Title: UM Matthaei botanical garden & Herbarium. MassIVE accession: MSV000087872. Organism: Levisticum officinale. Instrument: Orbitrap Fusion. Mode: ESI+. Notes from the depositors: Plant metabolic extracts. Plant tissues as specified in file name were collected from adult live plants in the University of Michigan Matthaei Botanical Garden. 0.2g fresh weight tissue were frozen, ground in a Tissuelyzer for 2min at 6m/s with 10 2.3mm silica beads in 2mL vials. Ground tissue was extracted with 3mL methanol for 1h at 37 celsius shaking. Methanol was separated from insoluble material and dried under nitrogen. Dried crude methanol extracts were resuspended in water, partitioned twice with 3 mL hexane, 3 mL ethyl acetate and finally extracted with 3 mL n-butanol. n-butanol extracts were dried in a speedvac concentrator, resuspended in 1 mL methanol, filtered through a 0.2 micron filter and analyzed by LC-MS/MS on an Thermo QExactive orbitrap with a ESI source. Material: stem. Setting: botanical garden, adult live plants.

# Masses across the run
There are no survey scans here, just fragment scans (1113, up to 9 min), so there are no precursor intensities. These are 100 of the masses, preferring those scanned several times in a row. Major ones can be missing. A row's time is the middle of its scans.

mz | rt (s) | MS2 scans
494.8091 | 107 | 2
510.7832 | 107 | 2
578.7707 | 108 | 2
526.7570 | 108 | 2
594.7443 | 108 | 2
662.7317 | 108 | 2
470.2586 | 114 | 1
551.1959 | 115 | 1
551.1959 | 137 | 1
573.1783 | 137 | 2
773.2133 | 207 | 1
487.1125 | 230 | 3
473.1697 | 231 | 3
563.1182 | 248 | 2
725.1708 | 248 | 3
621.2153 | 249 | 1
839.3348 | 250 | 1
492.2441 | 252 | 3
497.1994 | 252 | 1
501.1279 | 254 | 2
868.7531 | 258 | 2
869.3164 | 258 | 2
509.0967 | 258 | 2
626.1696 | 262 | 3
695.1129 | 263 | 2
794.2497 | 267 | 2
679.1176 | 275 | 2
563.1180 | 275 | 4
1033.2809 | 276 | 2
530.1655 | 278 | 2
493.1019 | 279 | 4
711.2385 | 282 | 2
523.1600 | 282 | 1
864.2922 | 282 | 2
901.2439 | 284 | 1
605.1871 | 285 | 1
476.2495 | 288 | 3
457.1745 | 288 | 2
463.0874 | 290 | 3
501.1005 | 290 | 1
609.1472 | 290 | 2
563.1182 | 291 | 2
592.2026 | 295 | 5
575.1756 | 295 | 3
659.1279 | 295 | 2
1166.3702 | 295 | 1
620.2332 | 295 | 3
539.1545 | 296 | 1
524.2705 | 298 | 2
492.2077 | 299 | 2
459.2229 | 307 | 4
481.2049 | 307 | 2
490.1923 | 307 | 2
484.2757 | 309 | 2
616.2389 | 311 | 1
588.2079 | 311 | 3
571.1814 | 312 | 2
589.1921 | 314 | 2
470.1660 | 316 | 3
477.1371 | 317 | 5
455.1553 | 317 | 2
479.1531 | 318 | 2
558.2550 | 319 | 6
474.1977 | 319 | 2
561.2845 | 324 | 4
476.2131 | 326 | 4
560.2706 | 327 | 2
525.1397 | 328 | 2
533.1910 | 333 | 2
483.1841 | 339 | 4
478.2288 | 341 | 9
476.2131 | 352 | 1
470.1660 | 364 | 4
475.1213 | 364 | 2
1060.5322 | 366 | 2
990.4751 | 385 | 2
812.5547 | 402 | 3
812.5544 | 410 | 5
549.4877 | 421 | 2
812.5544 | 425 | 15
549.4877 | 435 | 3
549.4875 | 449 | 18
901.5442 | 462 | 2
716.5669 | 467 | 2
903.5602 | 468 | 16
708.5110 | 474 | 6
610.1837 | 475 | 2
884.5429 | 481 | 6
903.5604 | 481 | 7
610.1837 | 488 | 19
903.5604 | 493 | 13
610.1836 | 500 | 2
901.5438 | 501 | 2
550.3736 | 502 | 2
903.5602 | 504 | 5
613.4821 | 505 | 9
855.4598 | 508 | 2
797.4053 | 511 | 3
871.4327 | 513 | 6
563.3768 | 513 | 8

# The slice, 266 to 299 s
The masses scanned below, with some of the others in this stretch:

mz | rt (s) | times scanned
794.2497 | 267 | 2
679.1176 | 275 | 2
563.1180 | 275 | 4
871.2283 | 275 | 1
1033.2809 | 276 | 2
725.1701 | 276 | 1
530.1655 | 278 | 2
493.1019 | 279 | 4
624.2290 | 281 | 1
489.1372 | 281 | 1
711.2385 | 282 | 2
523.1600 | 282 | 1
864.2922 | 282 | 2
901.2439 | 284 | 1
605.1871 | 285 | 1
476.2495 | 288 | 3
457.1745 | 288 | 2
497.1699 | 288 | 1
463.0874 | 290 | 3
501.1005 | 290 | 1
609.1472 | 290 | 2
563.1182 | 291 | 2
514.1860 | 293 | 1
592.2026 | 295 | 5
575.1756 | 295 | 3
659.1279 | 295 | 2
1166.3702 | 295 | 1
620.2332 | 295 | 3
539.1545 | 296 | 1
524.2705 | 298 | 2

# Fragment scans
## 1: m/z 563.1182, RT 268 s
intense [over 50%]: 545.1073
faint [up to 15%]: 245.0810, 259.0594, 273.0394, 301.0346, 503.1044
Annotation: Composition C29H23O12+; not identified further.
Peaks: m/z 245.0810 C14H13O4+; m/z 273.0394 C14H9O6+; m/z 301.0346 C15H9O7+; m/z 545.1073 C29H21O11+ loss of H2O

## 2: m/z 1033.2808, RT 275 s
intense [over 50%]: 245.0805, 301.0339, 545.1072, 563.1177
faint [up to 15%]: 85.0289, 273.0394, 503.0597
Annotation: Ion formula probably C45H54NaO26+. Another ion of the same compound would help confirm this. Some main peaks are unassigned, so the spectrum may be mixed.

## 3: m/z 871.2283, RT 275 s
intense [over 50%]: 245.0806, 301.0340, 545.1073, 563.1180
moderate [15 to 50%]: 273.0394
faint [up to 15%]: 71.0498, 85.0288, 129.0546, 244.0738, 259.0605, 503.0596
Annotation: Ion formula probably C40H48NaO16S2+. Another ion of the same compound would help confirm this.
Peaks: m/z 71.0498 C4H7O+; m/z 85.0288 C4H5O2+; m/z 245.0806 C14H13O4+

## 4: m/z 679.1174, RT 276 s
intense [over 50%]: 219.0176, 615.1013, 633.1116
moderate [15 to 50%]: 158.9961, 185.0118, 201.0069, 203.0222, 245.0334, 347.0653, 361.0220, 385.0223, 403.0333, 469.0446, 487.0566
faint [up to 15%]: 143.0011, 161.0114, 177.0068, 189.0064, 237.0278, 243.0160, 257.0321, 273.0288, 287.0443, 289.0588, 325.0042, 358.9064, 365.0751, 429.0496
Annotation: Precursor loses CH2O2 to 633.1116, CH2O2 + H2O to 615.1013.

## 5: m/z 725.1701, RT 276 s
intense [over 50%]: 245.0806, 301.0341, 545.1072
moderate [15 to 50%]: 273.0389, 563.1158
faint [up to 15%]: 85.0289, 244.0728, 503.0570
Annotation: Formula candidates: C33H34NaO17+, score 0.50. Precursor loses C6H10O5 to 563.1158, C6H12O6 to 545.1072.

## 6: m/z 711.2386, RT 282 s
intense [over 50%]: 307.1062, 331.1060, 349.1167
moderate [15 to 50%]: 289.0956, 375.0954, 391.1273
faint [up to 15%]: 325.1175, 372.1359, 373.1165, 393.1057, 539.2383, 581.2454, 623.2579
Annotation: Ion formula probably C31H42NaO17+. What was isolated is the M+2 isotope of that ion.

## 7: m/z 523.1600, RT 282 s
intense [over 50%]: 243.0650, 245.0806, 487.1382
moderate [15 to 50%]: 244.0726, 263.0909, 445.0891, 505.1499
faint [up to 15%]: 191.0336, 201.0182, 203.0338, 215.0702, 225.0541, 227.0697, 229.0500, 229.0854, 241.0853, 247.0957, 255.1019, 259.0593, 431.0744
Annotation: Ion formula probably C28H27O10+.
Peaks: m/z 191.0336 C10H7O4+; m/z 203.0338 C11H7O4+; m/z 215.0702 C13H11O3+; m/z 225.0541 C14H9O3+; m/z 227.0697 C14H11O3+; m/z 229.0854 C14H13O3+; m/z 241.0853 C15H13O3+; m/z 243.0650 C14H11O4+; m/z 244.0726 C14H12O4+•; m/z 245.0806 C14H13O4+; m/z 247.0957 C14H15O4+; m/z 255.1019 C16H15O3+; m/z 259.0593 C14H11O5+; m/z 263.0909 C14H15O5+; m/z 487.1382 C28H23O8+ loss of 2 H2O; m/z 505.1499 C28H25O9+ loss of H2O

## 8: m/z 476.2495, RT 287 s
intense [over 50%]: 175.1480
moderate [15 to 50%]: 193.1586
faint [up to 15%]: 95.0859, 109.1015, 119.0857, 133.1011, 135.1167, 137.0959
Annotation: Likely formula C22H34O10 ([M+NH4]+, ion C22H38NO10+).
Chance of each structure for C22H34O10 [M+NH4]+: CC1=CC(=O)CC(C)(C)C1CCC(C)OC1OC(COC(=O)CC(=O)O)C(O)C(O)C1O: 0.26; none of these: 0.74
Peaks: m/z 95.0859 C7H11+; m/z 109.1015 C8H13+; m/z 119.0857 C9H11+; m/z 133.1011 C10H13+; m/z 135.1167 C10H15+; m/z 137.0959 C9H13O+; m/z 175.1480 C13H19+; m/z 193.1586 C13H21O+

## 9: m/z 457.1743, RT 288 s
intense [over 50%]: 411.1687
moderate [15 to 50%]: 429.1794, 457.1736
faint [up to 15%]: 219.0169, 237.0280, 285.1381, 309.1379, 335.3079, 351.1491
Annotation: Precursor loses CO to 429.1794, CH2O2 to 411.1687.

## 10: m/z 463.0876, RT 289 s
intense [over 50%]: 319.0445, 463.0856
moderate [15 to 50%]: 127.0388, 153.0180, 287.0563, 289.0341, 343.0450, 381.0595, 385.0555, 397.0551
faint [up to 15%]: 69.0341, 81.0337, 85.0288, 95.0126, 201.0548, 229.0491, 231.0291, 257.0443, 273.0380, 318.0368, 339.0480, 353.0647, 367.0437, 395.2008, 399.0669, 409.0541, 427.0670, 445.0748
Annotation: Composition C21H19O12+; not identified further.
Peaks: m/z 69.0341 C4H5O+; m/z 81.0337 C5H5O+; m/z 85.0288 C4H5O2+; m/z 95.0126 C5H3O2+; m/z 127.0388 C6H7O3+; m/z 153.0180 C7H5O4+; m/z 201.0548 C12H9O3+; m/z 229.0491 C13H9O4+; m/z 231.0291 C12H7O5+; m/z 257.0443 C14H9O5+; m/z 287.0563 C15H11O6+; m/z 289.0341 C14H9O7+; m/z 318.0368 C15H10O8+•; m/z 319.0445 C15H11O8+; m/z 343.0450 C17H11O8+; m/z 353.0647 C19H13O7+; m/z 367.0437 C19H11O8+; m/z 381.0595 C20H13O8+; m/z 385.0555 C19H13O9+ loss of C2H6O3; m/z 397.0551 C20H13O9+; m/z 409.0541 C21H13O9+ loss of 3 H2O; m/z 427.0670 C21H15O10+ loss of 2 H2O; m/z 445.0748 C21H17O11+ loss of H2O; m/z 463.0856 precursor

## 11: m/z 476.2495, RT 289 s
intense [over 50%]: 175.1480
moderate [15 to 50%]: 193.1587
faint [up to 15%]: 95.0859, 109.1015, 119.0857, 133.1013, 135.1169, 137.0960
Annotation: Likely formula C22H34O10 ([M+NH4]+, ion C22H38NO10+).
Chance of each structure for C22H34O10 [M+NH4]+: CC1=CC(=O)CC(C)(C)C1CCC(C)OC1OC(COC(=O)CC(=O)O)C(O)C(O)C1O: 0.26; none of these: 0.74
Peaks: m/z 95.0859 C7H11+; m/z 109.1015 C8H13+; m/z 119.0857 C9H11+; m/z 133.1013 C10H13+; m/z 135.1169 C10H15+; m/z 137.0960 C9H13O+; m/z 175.1480 C13H19+; m/z 193.1587 C13H21O+

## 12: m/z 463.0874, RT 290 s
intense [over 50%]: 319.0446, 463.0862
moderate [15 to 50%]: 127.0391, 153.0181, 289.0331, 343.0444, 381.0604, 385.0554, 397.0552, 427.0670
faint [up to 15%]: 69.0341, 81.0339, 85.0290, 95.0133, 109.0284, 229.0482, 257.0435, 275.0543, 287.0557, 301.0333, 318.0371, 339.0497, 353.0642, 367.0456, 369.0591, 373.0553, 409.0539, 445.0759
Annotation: Composition C21H19O12+; not identified further.
Peaks: m/z 69.0341 C4H5O+; m/z 81.0339 C5H5O+; m/z 85.0290 C4H5O2+; m/z 95.0133 C5H3O2+; m/z 109.0284 C6H5O2+; m/z 127.0391 C6H7O3+; m/z 153.0181 C7H5O4+; m/z 257.0435 C14H9O5+; m/z 275.0543 C14H11O6+; m/z 287.0557 C15H11O6+; m/z 289.0331 C14H9O7+; m/z 301.0333 C15H9O7+; m/z 318.0371 C15H10O8+•; m/z 319.0446 C15H11O8+; m/z 339.0497 C18H11O7+; m/z 343.0444 C17H11O8+; m/z 353.0642 C19H13O7+; m/z 367.0456 C19H11O8+; m/z 369.0591 C19H13O8+ loss of C2H6O4; m/z 373.0553 C18H13O9+ loss of C3H6O3; m/z 381.0604 C20H13O8+; m/z 385.0554 C19H13O9+ loss of C2H6O3; m/z 397.0552 C20H13O9+; m/z 409.0539 C21H13O9+ loss of 3 H2O; m/z 427.0670 C21H15O10+ loss of 2 H2O; m/z 445.0759 C21H17O11+ loss of H2O; m/z 463.0862 precursor

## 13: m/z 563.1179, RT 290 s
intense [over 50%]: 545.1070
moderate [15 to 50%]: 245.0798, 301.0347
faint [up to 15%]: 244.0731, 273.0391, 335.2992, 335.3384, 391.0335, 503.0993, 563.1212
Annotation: Likely formula C29H22O12 ([M+H]+, ion C29H23O12+).
Peaks: m/z 245.0798 C14H13O4+; m/z 273.0391 C14H9O6+; m/z 301.0347 C15H9O7+; m/z 503.0993 C27H19O10+ loss of C2H4O2; m/z 545.1070 C29H21O11+ loss of H2O; m/z 563.1212 precursor

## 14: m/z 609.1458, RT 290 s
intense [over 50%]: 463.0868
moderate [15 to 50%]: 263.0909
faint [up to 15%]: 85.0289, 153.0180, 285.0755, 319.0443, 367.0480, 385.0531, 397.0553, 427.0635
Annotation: Ion formula probably C27H29O16+. A better scan would help confirm this.
Peaks: m/z 85.0289 C4H5O2+; m/z 153.0180 C7H5O4+; m/z 263.0909 C14H15O5+; m/z 285.0755 C16H13O5+; m/z 319.0443 C15H11O8+; m/z 397.0553 C20H13O9+; m/z 463.0868 C21H19O12+

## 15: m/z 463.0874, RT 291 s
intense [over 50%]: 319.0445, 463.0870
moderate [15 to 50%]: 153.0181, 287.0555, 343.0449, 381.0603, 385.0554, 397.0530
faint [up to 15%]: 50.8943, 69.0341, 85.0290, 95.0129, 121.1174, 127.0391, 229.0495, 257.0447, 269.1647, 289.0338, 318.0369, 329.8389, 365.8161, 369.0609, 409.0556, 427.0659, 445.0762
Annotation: Composition C21H19O12+; not identified further.
Peaks: m/z 69.0341 C4H5O+; m/z 85.0290 C4H5O2+; m/z 95.0129 C5H3O2+; m/z 127.0391 C6H7O3+; m/z 153.0181 C7H5O4+; m/z 229.0495 C13H9O4+; m/z 257.0447 C14H9O5+; m/z 287.0555 C15H11O6+; m/z 289.0338 C14H9O7+; m/z 318.0369 C15H10O8+•; m/z 319.0445 C15H11O8+; m/z 343.0449 C17H11O8+; m/z 369.0609 C19H13O8+ loss of C2H6O4; m/z 381.0603 C20H13O8+; m/z 385.0554 C19H13O9+ loss of C2H6O3; m/z 409.0556 C21H13O9+ loss of 3 H2O; m/z 427.0659 C21H15O10+ loss of 2 H2O; m/z 445.0762 C21H17O11+ loss of H2O; m/z 463.0870 precursor

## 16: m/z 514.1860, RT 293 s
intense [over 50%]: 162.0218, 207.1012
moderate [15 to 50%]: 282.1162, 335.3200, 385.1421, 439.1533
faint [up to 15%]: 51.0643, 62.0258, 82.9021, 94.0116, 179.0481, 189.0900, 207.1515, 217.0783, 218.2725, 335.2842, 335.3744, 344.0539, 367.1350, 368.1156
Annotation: Precursor loses C2H5NO2 to 439.1533, C5H7NO3 to 385.1421.

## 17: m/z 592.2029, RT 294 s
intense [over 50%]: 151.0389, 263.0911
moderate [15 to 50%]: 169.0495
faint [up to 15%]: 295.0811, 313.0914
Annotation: Likely formula C28H30O13 ([M+NH4]+, ion C28H34NO13+). Likely class: Tannins.
Chance of each structure for C28H30O13 [M+NH4]+: COc1cc(C(=O)OCC2OC(OC(C)(C)C3Cc4cc5ccc(=O)oc5c(O)c4O3)C(O)C(O)C2O)ccc1O: 0.13; none of these: 0.87
Peaks: m/z 151.0389 C8H7O3+; m/z 169.0495 C8H9O4+; m/z 263.0911 C14H15O5+; m/z 295.0811 C14H15O7+; m/z 313.0914 C14H17O8+

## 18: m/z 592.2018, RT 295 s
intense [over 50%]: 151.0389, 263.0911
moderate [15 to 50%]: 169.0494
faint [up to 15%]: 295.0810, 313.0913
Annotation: Likely formula C28H30O13 ([M+NH4]+, ion C28H34NO13+). Likely class: Tannins.
Chance of each structure for C28H30O13 [M+NH4]+: COc1cc(C(=O)OCC2OC(OC(C)(C)C3Cc4cc5ccc(=O)oc5c(O)c4O3)C(O)C(O)C2O)ccc1O: 0.13; none of these: 0.87
Peaks: m/z 151.0389 C8H7O3+; m/z 169.0494 C8H9O4+; m/z 263.0911 C14H15O5+; m/z 295.0810 C14H15O7+; m/z 313.0913 C14H17O8+

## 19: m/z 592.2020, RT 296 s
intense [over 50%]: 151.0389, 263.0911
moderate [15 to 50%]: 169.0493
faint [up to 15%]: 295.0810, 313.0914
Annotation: Likely formula C28H30O13 ([M+NH4]+, ion C28H34NO13+). Likely class: Tannins.
Chance of each structure for C28H30O13 [M+NH4]+: COc1cc(C(=O)OCC2OC(OC(C)(C)C3Cc4cc5ccc(=O)oc5c(O)c4O3)C(O)C(O)C2O)ccc1O: 0.13; none of these: 0.87
Peaks: m/z 151.0389 C8H7O3+; m/z 169.0493 C8H9O4+; m/z 263.0911 C14H15O5+; m/z 295.0810 C14H15O7+; m/z 313.0914 C14H17O8+

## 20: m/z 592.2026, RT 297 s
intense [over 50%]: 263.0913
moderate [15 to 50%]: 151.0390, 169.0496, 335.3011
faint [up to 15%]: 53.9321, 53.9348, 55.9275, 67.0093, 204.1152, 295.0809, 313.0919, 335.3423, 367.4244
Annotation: Likely formula C28H30O13 ([M+NH4]+, ion C28H34NO13+). Likely class: Tannins.
Chance of each structure for C28H30O13 [M+NH4]+: COc1cc(C(=O)OCC2OC(OC(C)(C)C3Cc4cc5ccc(=O)oc5c(O)c4O3)C(O)C(O)C2O)ccc1O: 0.13; none of these: 0.87
Peaks: m/z 151.0390 C8H7O3+; m/z 169.0496 C8H9O4+; m/z 263.0913 C14H15O5+; m/z 295.0809 C14H15O7+; m/z 313.0919 C14H17O8+

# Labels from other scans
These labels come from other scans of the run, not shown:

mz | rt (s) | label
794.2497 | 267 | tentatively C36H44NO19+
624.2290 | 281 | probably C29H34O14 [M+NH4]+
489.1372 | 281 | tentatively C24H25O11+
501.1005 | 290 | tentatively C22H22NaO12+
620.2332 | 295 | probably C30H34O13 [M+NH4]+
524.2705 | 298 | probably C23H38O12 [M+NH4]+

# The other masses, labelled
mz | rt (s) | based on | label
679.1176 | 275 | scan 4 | unassigned
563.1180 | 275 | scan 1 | C29H23O12+
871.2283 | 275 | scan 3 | tentatively C40H48NaO16S2+
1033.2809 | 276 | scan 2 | tentatively C45H54NaO26+ (the spectrum may be mixed)
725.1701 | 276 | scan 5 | unassigned
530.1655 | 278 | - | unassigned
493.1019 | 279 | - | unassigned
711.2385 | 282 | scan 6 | perhaps an isotope peak of C31H42NaO17+
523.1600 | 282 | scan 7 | tentatively C28H27O10+
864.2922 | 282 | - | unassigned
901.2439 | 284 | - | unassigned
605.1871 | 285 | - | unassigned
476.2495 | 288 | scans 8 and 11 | probably C22H34O10 [M+NH4]+
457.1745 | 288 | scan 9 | unassigned
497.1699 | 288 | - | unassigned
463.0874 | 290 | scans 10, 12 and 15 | C21H19O12+
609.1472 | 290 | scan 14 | tentatively C27H29O16+
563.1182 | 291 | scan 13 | probably C29H22O12 [M+H]+
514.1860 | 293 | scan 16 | unassigned
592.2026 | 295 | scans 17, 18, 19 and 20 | probably C28H30O13 [M+NH4]+
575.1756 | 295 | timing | probably [M+H]+ of the molecule that gives 592.2026 (C28H30O13)
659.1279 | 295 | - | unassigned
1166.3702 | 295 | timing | probably [2M+NH4]+ of the molecule that gives 592.2026 (C28H30O13)
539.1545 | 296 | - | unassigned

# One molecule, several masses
- At 295 s, 3 masses probably come from one molecule, C28H30O13: 592.2026 [M+NH4]+, 575.1756 [M+H]+ and 1166.3702 [2M+NH4]+.